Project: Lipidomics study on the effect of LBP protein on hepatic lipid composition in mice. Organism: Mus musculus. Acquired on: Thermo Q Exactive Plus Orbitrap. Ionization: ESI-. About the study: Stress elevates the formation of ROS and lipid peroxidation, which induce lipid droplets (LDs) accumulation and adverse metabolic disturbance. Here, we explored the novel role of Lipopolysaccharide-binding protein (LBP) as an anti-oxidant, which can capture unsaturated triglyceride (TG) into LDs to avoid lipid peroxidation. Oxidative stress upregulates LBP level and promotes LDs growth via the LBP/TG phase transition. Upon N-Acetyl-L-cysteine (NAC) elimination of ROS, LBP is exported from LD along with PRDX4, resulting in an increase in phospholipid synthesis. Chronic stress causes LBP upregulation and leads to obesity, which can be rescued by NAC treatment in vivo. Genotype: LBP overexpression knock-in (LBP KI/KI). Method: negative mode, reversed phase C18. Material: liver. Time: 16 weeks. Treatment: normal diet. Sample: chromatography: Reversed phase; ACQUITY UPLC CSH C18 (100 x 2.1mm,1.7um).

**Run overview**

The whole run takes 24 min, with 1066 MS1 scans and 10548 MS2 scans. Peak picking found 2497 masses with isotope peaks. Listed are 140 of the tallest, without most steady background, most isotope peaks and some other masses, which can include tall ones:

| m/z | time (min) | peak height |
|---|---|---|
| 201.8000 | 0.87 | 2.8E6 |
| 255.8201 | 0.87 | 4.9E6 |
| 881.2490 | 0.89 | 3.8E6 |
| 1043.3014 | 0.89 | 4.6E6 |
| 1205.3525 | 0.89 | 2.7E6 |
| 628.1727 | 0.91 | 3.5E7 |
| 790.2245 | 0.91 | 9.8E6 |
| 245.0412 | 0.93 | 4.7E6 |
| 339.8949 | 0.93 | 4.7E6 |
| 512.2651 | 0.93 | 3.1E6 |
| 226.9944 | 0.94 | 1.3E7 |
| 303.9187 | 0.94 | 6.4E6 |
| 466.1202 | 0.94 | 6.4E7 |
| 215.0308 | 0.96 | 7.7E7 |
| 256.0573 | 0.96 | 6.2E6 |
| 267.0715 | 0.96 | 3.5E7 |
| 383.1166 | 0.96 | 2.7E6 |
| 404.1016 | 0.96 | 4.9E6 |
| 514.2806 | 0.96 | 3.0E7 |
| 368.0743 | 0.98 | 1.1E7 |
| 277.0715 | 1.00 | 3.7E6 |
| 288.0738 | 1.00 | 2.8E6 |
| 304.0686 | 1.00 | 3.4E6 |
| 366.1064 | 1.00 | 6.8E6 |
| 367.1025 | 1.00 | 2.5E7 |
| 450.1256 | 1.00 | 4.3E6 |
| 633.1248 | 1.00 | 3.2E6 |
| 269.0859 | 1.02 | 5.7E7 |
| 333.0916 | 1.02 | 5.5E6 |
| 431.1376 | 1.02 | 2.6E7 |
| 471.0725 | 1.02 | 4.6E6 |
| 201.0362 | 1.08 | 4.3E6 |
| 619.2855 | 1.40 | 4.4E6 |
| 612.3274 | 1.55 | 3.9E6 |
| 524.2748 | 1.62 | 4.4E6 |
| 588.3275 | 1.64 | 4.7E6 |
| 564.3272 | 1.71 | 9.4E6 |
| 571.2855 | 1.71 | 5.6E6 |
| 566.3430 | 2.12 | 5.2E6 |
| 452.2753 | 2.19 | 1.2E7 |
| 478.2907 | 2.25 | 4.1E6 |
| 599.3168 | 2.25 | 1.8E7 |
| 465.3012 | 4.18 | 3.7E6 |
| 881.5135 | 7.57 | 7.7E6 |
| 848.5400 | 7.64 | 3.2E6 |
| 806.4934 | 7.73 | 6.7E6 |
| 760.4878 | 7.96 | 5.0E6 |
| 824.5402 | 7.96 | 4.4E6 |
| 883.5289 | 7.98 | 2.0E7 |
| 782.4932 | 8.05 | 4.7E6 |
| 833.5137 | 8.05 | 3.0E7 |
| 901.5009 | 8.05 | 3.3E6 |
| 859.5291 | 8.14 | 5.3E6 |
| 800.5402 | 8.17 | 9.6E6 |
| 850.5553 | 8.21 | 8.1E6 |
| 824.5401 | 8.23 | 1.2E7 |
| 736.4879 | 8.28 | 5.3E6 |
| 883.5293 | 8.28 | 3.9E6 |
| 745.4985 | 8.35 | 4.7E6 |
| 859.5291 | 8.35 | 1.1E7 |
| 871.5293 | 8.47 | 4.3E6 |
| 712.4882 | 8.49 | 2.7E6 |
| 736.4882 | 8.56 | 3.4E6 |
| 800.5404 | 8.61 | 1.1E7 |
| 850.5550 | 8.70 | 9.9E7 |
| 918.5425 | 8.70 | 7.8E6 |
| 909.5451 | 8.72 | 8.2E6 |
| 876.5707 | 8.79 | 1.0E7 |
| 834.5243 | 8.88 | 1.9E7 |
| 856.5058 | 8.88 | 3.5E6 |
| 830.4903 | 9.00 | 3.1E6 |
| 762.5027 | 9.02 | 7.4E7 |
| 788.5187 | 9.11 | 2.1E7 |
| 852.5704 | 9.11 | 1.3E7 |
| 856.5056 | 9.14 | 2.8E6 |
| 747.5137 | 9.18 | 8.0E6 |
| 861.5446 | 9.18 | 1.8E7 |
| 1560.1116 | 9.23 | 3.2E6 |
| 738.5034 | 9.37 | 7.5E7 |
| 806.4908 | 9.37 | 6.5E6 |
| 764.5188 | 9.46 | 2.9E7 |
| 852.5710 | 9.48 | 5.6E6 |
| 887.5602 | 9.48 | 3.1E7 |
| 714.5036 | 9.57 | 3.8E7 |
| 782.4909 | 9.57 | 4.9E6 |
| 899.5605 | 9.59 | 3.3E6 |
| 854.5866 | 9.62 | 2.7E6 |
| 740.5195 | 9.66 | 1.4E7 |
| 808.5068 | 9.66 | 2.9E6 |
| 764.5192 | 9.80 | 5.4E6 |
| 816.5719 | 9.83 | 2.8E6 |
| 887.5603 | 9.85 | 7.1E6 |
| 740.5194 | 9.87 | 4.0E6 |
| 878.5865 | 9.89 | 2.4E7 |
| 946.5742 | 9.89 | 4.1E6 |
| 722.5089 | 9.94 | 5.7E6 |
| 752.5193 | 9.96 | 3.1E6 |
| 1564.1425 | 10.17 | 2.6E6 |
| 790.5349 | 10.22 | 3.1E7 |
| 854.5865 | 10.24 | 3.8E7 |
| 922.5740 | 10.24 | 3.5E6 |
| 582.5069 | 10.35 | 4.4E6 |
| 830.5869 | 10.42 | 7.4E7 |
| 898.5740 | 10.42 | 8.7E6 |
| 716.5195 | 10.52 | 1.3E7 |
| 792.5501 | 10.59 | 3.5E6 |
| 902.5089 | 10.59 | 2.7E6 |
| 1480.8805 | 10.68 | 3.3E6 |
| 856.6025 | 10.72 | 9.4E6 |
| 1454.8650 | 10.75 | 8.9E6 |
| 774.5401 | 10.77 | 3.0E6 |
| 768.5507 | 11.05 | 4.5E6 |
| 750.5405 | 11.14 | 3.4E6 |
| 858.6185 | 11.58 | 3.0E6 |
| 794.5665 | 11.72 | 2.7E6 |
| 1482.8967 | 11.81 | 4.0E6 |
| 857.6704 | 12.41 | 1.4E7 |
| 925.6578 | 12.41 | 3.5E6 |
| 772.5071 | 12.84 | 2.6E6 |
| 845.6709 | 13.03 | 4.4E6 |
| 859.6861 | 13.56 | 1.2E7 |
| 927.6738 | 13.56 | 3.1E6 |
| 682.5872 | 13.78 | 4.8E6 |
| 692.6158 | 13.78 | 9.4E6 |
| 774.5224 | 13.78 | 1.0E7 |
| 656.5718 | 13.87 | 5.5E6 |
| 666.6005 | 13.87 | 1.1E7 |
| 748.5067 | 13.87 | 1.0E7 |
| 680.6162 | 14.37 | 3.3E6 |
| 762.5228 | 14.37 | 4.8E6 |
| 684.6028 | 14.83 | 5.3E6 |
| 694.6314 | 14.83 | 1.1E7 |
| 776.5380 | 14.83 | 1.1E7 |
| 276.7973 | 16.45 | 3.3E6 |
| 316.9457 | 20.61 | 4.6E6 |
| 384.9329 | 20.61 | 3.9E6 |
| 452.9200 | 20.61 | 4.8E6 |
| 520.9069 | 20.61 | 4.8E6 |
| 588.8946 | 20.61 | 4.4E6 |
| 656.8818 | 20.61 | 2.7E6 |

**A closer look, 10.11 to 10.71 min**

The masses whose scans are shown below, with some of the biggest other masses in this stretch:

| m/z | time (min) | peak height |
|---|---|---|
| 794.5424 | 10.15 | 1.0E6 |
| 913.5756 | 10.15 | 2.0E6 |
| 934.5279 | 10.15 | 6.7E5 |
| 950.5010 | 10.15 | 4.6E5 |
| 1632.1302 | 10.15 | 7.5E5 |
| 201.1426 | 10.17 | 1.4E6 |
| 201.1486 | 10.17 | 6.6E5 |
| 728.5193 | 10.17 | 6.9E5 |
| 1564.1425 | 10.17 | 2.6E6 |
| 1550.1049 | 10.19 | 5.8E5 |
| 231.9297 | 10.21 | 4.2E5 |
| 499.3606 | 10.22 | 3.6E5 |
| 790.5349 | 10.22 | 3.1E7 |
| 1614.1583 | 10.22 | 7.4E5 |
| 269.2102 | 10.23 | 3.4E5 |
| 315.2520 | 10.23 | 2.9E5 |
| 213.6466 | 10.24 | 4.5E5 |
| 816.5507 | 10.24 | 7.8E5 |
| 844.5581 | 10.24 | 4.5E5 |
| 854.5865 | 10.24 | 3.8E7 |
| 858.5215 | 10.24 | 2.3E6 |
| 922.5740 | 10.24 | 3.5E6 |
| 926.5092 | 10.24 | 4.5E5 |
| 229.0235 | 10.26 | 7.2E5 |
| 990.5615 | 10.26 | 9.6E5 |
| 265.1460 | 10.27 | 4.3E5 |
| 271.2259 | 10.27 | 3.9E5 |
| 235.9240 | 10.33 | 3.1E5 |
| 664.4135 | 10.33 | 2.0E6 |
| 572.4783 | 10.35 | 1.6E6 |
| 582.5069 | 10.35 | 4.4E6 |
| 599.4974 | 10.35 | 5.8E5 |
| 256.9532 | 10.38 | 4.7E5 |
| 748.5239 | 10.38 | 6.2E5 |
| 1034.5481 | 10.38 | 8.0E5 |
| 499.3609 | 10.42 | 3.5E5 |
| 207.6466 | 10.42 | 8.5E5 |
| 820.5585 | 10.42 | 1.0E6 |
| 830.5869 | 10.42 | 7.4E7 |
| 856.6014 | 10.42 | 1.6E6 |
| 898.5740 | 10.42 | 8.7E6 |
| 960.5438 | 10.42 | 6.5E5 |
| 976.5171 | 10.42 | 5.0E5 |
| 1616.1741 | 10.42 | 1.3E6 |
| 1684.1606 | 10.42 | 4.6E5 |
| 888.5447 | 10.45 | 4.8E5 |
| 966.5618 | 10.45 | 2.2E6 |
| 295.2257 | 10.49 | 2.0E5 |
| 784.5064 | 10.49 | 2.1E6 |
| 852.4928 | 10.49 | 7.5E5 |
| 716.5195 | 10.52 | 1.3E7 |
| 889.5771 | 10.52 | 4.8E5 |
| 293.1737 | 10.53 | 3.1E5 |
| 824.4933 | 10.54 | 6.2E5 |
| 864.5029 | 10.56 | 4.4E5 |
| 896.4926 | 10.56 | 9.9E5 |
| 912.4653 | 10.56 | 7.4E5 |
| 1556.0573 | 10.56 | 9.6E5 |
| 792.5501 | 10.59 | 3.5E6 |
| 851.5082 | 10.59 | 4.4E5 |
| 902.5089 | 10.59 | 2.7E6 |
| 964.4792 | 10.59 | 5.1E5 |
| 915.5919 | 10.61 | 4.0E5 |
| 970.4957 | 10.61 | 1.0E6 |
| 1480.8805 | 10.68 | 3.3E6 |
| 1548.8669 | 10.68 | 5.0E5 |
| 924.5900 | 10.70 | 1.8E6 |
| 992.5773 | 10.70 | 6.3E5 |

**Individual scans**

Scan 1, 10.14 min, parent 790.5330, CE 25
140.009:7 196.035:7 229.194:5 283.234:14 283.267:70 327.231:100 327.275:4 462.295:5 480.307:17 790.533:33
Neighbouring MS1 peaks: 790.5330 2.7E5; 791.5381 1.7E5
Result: C45H77NO8P-; most likely C45H78NO8P as [M-H]-. No structure assigned. (p = 1.00). Class: Glycerophospholipids.
Fragment ions:
- 229.194 C17H25-
- 327.231 C22H31O2-
- 462.295 C23H45NO6P-
- 790.533 C45H77NO8P- precursor

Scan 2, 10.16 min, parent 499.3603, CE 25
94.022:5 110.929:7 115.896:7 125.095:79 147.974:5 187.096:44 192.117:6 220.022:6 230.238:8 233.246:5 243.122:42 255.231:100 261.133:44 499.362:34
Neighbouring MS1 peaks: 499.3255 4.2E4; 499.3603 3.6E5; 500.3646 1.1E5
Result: The ion is C28H51O7-. (p = 1.00). Class: Glycerolipids.
Fragment ions:
- 125.095 C8H13O-
- 187.096 C9H15O4-
- 243.122 C12H19O5-
- 255.231 C16H31O2-
- 261.133 C12H21O6-
- 499.362 C28H51O7- precursor

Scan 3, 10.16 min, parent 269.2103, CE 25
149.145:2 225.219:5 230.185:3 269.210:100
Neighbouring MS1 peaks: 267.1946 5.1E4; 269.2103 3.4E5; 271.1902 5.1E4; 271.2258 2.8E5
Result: The ion is C16H29O3-. This scan alone may not settle the call.

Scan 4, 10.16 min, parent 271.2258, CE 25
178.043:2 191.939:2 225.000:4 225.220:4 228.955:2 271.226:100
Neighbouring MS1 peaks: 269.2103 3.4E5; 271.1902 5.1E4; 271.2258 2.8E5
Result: Tentative composition C16H31O3-.

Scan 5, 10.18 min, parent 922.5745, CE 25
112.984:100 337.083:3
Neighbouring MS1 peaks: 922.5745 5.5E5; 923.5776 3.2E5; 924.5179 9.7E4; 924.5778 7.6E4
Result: The ion is C48H86NNaO12P-. Another ion of the same compound would help confirm this. (p = 0.97).
Fragment ions:
- 112.984 C2H2NaO4-

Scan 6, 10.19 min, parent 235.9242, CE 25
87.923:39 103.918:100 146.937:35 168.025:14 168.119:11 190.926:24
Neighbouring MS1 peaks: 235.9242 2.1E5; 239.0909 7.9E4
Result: Likely inorganic or metal-containing ion. (p = 0.80)

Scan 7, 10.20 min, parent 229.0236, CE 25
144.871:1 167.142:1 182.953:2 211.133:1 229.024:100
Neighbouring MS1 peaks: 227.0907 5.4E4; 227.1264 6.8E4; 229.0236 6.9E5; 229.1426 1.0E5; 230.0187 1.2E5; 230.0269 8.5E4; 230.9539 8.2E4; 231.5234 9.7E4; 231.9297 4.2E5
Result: Likely inorganic or metal-containing ion. This scan alone may not settle the call. (p = 0.78)

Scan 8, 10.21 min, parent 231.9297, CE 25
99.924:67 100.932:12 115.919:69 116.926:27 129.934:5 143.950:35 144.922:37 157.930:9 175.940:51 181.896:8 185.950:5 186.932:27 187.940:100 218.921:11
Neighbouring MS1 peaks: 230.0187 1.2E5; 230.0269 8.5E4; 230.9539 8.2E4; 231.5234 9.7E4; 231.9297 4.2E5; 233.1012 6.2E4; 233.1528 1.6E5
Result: Likely inorganic or metal-containing ion. (p = 0.80)

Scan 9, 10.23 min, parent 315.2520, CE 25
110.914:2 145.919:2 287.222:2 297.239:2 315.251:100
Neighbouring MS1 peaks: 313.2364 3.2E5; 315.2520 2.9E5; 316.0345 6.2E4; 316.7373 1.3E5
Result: C18H35O4-; most likely C18H36O4 as [M-H]-. No structure assigned.

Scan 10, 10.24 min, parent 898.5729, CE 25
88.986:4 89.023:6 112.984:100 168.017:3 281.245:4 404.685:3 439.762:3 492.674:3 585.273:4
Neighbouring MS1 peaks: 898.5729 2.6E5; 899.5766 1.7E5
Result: Tentative composition C48H85NO12P-. This scan alone may not settle the call. Some main peaks are unassigned, so the spectrum may be mixed.

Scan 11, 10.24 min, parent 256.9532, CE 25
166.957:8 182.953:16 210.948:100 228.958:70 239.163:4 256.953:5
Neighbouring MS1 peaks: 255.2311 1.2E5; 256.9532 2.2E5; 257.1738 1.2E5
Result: Likely inorganic or metal-containing ion. (p = 0.80)

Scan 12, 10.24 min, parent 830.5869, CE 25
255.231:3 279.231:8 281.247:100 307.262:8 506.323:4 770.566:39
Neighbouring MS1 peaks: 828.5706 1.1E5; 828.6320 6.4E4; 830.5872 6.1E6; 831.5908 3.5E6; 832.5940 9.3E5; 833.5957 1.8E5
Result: Lipid: PC 18:1_18:1 (C44H84NO8P, [M+HCOO]-).
Fragment ions:
- 279.231 C18H31O2-
- 281.247 C18H33O2-
- 307.262 C20H35O2-
- 770.566 C43H81NO8P- loss of C2H4O2

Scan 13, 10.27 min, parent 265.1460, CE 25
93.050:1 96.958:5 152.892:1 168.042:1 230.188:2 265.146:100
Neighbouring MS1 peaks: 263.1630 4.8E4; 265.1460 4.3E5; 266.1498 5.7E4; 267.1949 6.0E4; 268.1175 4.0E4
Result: Likely Dodecyl sulfate, CCCCCCCCCCCCOS(=O)(=O)O or a close isomer (C12H26O4S, [M-H]-). (p = 0.73). Class: Organic sulfuric acids and derivatives. This scan alone may not settle the call.
Fragment ions:
- 96.958 HO4S-
- 265.146 C12H25O4S- precursor

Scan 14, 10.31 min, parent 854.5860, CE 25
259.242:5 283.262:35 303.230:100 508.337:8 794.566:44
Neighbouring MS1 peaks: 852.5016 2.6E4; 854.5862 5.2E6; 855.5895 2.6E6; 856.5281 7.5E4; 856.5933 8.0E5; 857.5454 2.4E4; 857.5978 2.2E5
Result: The fragments point to phosphatidylcholine: PC 18:0_20:4, C46H84NO8P, [M+HCOO]-.
Fragment ions:
- 259.242 C19H31-
- 283.262 C18H35O2-
- 303.230 C20H31O2-
- 508.337 C25H51NO7P-
- 794.566 C45H81NO8P- loss of C2H4O2

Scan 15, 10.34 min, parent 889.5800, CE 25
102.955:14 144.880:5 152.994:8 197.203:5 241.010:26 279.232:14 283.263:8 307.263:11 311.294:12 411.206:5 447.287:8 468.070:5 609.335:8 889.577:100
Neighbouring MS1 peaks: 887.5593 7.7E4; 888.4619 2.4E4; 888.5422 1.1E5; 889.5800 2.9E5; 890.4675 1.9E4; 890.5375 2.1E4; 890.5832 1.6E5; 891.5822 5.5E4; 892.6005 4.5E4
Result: PI 38:2, C47H87O13P, [M-H]-; phosphatidylinositol by its class-specific fragments.
Fragment ions:
- 152.994 C3H6O5P-
- 241.010 C6H10O8P-
- 311.294 C20H39O2-
- 411.206 C25H32O3P-
- 447.287 C30H39O3-
- 609.335 C29H54O11P-
- 889.577 C47H86O13P- precursor

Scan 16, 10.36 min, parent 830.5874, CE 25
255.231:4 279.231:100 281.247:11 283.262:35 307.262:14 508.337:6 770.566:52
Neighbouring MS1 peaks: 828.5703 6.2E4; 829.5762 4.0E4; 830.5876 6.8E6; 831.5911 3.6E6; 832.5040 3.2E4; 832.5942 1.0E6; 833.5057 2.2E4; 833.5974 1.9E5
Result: The fragments point to phosphatidylcholine: PC 18:0_18:2, C44H84NO8P, [M+HCOO]-.
Fragment ions:
- 255.231 C16H31O2-
- 279.231 C18H31O2-
- 281.247 C18H33O2-
- 283.262 C18H35O2-
- 307.262 C20H35O2-
- 508.337 C25H51NO7P-
- 770.566 C43H81NO8P- loss of C2H4O2

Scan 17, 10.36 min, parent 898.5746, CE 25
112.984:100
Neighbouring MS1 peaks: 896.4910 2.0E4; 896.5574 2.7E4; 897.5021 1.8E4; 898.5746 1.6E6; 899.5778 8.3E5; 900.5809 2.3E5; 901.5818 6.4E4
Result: Elutes with scan 12, and the two masses fit one molecule, C44H84NO8P, as [M+HCOO]- there and [M+HCOO+HCOONa]- here. That would make the ion C46H86NNaO12P-.
Fragment ions:
- 112.984 C2H2NaO4-

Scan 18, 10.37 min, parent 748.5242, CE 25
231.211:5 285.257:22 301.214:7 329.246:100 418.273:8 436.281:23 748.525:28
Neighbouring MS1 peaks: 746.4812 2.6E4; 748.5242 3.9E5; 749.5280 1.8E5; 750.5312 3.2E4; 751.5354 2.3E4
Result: C43H75NO7P-; most likely C43H76NO7P as [M-H]-. No structure assigned. (p = 0.99). Class: Glycerophospholipids.
Fragment ions:
- 231.211 C17H27-
- 285.257 C21H33-
- 301.214 C20H29O2-
- 329.246 C22H33O2-
- 748.525 C43H75NO7P- precursor

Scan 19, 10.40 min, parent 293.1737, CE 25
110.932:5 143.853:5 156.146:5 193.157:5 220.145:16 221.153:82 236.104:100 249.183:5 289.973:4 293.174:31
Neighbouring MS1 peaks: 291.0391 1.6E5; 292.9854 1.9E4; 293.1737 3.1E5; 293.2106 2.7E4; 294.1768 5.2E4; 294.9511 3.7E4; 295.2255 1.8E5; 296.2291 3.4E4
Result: C17H25O4-; most likely C17H26O4 as [M-H]-. No structure assigned. (p = 0.98).
Fragment ions:
- 220.145 C14H20O2-•
- 221.153 C14H21O2- loss of C3H4O2
- 236.104 C13H16O4-•
- 293.174 C17H25O4- precursor
Structure candidates for C17H26O4 [M-H]-, most likely first:
- CC(C)(C)C1=CC(O)(CCC(=O)O)C=C(C(C)(C)C)C1=O 36%
- CCOC(=O)C1=CC(O)(C(C)(C)C)C(=O)C(C(C)(C)C)=C1 4%
- (3,5-ditert-butyl-4-hydroxyphenyl) 3-hydroxypropanoate, CC(C)(C)c1cc(OC(=O)CCO)cc(C(C)(C)C)c1O 4%
- other 56%

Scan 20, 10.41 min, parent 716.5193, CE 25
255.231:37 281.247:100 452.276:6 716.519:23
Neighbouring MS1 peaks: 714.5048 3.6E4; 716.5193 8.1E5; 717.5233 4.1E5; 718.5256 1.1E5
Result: phosphatidylethanolamine; PE 16:0_18:1; C39H76NO8P; [M-H]-.
Fragment ions:
- 255.231 C16H31O2-
- 281.247 C18H33O2-
- 452.276 C21H43NO7P-
- 716.519 C39H75NO8P- precursor

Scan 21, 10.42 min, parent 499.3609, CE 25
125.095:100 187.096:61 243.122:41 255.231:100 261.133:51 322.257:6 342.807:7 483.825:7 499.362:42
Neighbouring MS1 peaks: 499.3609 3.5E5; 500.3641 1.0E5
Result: The ion is C28H51O7-. (p = 1.00). Class: Glycerolipids.
Fragment ions:
- 125.095 C8H13O-
- 187.096 C9H15O4-
- 243.122 C12H19O5-
- 255.231 C16H31O2-
- 261.133 C12H21O6-
- 499.362 C28H51O7- precursor

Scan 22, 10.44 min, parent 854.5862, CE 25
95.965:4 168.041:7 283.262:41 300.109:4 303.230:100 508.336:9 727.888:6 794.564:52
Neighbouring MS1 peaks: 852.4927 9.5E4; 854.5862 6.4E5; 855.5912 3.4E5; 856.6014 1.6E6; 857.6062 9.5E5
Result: Lipid: PC 18:0_20:4 (C46H84NO8P, [M+HCOO]-).
Fragment ions:
- 168.041 C4H11NO4P-
- 283.262 C18H35O2-
- 303.230 C20H31O2-
- 508.336 C25H51NO7P-
- 794.564 C45H81NO8P- loss of C2H4O2

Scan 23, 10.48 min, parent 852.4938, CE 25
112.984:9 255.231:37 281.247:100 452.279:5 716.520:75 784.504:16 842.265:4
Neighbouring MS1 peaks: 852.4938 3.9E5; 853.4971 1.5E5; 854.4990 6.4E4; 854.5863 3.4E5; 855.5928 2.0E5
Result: A weak lead: PE 36:4, C41H74NO8P, [M+CF3COO]-. Another ion of the same compound would help confirm this. (p = 0.53).
Fragment ions:
- 255.231 C16H31O2-
- 281.247 C18H33O2-

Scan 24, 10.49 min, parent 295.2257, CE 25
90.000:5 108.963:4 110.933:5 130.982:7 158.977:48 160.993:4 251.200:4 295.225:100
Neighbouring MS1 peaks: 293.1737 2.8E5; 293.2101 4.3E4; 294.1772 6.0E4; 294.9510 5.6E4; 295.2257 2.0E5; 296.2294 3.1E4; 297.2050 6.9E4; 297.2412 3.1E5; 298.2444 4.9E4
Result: The ion is C18H31O3-. May be an in-source fragment.

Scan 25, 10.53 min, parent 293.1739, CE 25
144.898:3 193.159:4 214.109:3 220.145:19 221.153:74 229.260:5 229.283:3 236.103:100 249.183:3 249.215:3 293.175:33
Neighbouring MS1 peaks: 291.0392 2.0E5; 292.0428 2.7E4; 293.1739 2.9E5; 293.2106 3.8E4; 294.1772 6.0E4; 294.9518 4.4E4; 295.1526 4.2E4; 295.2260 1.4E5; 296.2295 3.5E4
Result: The ion is C17H25O4-. (p = 1.00).
Fragment ions:
- 220.145 C14H20O2-•
- 221.153 C14H21O2- loss of C3H4O2
- 236.103 C13H16O4-•
- 293.175 C17H25O4- precursor

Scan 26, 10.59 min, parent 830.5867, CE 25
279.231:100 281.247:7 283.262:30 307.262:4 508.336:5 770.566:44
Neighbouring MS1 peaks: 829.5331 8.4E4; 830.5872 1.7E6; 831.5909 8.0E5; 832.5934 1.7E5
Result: PC 18:0_18:2, C44H84NO8P, [M+HCOO]-; phosphatidylcholine by its class-specific fragments.
Fragment ions:
- 279.231 C18H31O2-
- 281.247 C18H33O2-
- 283.262 C18H35O2-
- 307.262 C20H35O2-
- 508.336 C25H51NO7P-
- 770.566 C43H81NO8P- loss of C2H4O2

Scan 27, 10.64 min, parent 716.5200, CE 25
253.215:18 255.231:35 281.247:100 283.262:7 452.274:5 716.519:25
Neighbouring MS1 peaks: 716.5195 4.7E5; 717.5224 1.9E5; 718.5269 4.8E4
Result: phosphatidylethanolamine; PE 16:0_18:1; C39H76NO8P; [M-H]-.
Fragment ions:
- 253.215 C16H29O2-
- 255.231 C16H31O2-
- 281.247 C18H33O2-
- 283.262 C18H35O2-
- 452.274 C21H43NO7P-
- 716.519 C39H75NO8P- precursor

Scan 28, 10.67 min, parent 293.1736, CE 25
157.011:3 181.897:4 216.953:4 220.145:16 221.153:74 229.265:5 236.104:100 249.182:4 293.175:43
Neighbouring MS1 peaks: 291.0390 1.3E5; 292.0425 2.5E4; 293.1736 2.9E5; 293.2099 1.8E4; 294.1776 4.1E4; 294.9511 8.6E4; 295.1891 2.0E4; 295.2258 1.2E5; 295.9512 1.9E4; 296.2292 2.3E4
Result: C17H25O4-; most likely C17H26O4 as [M-H]-. No structure assigned. (p = 0.98).
Fragment ions:
- 220.145 C14H20O2-•
- 221.153 C14H21O2- loss of C3H4O2
- 236.104 C13H16O4-•
- 293.175 C17H25O4- precursor
Structure candidates for C17H26O4 [M-H]-, most likely first:
- CC(C)(C)C1=CC(O)(CCC(=O)O)C=C(C(C)(C)C)C1=O 37%
- CCOC(=O)C1=CC(O)(C(C)(C)C)C(=O)C(C(C)(C)C)=C1 4%
- (3,5-ditert-butyl-4-hydroxyphenyl) 3-hydroxypropanoate, CC(C)(C)c1cc(OC(=O)CCO)cc(C(C)(C)C)c1O 4%
- other 55%

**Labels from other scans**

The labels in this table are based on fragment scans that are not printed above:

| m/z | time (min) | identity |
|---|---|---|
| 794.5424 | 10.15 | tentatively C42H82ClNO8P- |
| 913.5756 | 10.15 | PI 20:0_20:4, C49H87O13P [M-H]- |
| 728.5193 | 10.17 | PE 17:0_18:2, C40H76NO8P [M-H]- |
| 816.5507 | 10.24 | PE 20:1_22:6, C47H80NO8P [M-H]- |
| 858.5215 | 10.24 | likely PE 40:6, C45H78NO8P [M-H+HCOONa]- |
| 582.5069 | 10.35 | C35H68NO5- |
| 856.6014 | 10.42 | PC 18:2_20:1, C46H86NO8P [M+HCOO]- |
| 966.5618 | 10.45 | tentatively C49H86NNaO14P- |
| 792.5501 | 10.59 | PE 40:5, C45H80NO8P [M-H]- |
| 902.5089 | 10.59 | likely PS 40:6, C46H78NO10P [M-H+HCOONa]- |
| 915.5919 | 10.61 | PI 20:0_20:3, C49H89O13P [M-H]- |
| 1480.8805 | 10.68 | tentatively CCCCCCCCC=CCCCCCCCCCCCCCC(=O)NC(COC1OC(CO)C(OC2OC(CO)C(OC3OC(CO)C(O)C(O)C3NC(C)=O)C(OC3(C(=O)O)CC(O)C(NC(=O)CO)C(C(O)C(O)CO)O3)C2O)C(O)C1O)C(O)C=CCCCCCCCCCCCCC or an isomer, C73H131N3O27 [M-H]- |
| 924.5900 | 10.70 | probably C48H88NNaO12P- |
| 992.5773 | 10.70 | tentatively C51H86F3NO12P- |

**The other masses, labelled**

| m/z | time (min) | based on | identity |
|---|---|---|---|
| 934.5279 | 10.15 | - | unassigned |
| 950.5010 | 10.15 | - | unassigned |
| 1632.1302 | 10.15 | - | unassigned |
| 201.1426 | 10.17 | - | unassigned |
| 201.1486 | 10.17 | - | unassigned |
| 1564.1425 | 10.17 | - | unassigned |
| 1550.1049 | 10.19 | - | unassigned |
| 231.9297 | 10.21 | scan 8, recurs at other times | probably an inorganic or metal-containing ion (perhaps background, or a peak's tail) |
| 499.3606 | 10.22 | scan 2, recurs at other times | C28H51O7- (perhaps background, or a peak's tail) |
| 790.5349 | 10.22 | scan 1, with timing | probably [M-H]- of the molecule that gives 858.5215 (likely PE 40:6) |
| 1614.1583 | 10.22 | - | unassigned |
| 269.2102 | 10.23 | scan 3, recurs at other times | probably C16H29O3- (perhaps background, or a peak's tail) |
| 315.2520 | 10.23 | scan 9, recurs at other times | probably C18H36O4 [M-H]- (perhaps background, or a peak's tail) |
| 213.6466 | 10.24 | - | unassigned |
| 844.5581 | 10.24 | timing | probably [M+Cl]- of the molecule that gives 854.5865 (PC 18:0_20:4) |
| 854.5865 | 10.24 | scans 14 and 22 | PC 18:0_20:4, C46H84NO8P [M+HCOO]- |
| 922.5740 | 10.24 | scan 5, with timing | probably [M+HCOO+HCOONa]- of the molecule that gives 854.5865 (PC 18:0_20:4) |
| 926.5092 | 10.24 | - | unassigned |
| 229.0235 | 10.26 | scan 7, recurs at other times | probably an inorganic or metal-containing ion (perhaps background, or a peak's tail) |
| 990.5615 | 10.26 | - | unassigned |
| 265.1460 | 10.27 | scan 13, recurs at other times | likely Dodecyl sulfate or an isomer, C12H26O4S [M-H]-, usually a lab contaminant (perhaps background, or a peak's tail) |
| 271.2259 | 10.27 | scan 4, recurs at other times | tentatively C16H31O3- (perhaps background, or a peak's tail) |
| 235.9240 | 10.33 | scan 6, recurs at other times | probably an inorganic or metal-containing ion (perhaps background, or a peak's tail) |
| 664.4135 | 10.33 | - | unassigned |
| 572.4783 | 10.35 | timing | probably [M+Cl]- of the molecule that gives 582.5069 (C34H67NO3) |
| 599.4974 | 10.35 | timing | probably [M+NO3]- of the molecule that gives 582.5069 (C34H67NO3) |
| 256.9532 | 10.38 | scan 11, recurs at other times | probably an inorganic or metal-containing ion (perhaps background, or a peak's tail) |
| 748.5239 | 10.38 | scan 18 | probably C43H76NO7P [M-H]- |
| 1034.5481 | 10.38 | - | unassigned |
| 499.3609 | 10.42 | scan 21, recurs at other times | C28H51O7- (perhaps background, or a peak's tail) |
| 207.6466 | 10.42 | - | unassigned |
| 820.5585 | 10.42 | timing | probably [M+Cl]- of the molecule that gives 830.5869 (PC 18:1_18:1) |
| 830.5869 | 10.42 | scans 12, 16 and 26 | PC 18:1_18:1, C44H84NO8P [M+HCOO]- |
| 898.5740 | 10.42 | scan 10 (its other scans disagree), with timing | tentatively C48H85NO12P- (the spectrum may be mixed), though it may just be [M+HCOO+HCOONa]- of the molecule that gives 830.5869 (PC 18:1_18:1) |
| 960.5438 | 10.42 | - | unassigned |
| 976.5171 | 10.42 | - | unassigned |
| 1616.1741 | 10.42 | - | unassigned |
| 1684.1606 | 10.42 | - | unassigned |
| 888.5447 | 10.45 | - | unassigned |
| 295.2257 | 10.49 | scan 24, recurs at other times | probably C18H31O3- (perhaps background, or a peak's tail) |
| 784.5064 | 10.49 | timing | probably [M-H+HCOONa]- of the molecule that gives 716.5195 (PE 16:0_18:1) |
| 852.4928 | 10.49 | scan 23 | tentatively PE 36:4, C41H74NO8P [M+CF3COO]- |
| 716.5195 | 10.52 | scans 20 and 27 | PE 16:0_18:1, C39H76NO8P [M-H]- |
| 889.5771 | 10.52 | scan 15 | PI 38:2, C47H87O13P [M-H]- |
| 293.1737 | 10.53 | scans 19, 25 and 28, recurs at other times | probably C17H26O4 [M-H]- (perhaps background, or a peak's tail) |
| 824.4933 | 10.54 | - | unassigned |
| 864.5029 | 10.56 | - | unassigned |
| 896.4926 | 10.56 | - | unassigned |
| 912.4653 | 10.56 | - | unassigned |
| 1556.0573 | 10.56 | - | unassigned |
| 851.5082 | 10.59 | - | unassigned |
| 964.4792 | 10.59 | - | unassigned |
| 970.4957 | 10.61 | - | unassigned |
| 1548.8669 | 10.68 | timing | probably [M-H+HCOONa]- of the molecule that gives 1480.8805 (C73H131N3O27) |

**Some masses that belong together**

- At 10.24 min, 3 masses probably come from one molecule, PC 18:0_20:4 (C46H84NO8P): 854.5865 [M+HCOO]-, 844.5581 [M+Cl]- and 922.5740 [M+HCOO+HCOONa]-.
- At 10.24 min, 2 masses probably come from one molecule, likely PE 40:6 (C45H78NO8P): 858.5215 [M-H+HCOONa]- and 790.5349 [M-H]-.
- At 10.35 min, 3 masses probably come from one molecule, C34H67NO3: 582.5069 [M+HCOO]-, 572.4783 [M+Cl]- and 599.4974 [M+NO3]-.
- At 10.42 min, 2 masses probably come from one molecule, PC 18:1_18:1 (C44H84NO8P): 830.5869 [M+HCOO]- and 820.5585 [M+Cl]-.
- At 10.52 min, 2 masses probably come from one molecule, PE 16:0_18:1 (C39H76NO8P): 716.5195 [M-H]- and 784.5064 [M-H+HCOONa]-.
- At 10.68 min, 2 masses probably come from one molecule, tentatively CCCCCCCCC=CCCCCCCCCCCCCCC(=O)NC(COC1OC(CO)C(OC2OC(CO)C(OC3OC(CO)C(O)C(O)C3NC(C)=O)C(OC3(C(=O)O)CC(O)C(NC(=O)CO)C(C(O)C(O)CO)O3)C2O)C(O)C1O)C(O)C=CCCCCCCCCCCCCC or an isomer (C73H131N3O27): 1480.8805 [M-H]- and 1548.8669 [M-H+HCOONa]-.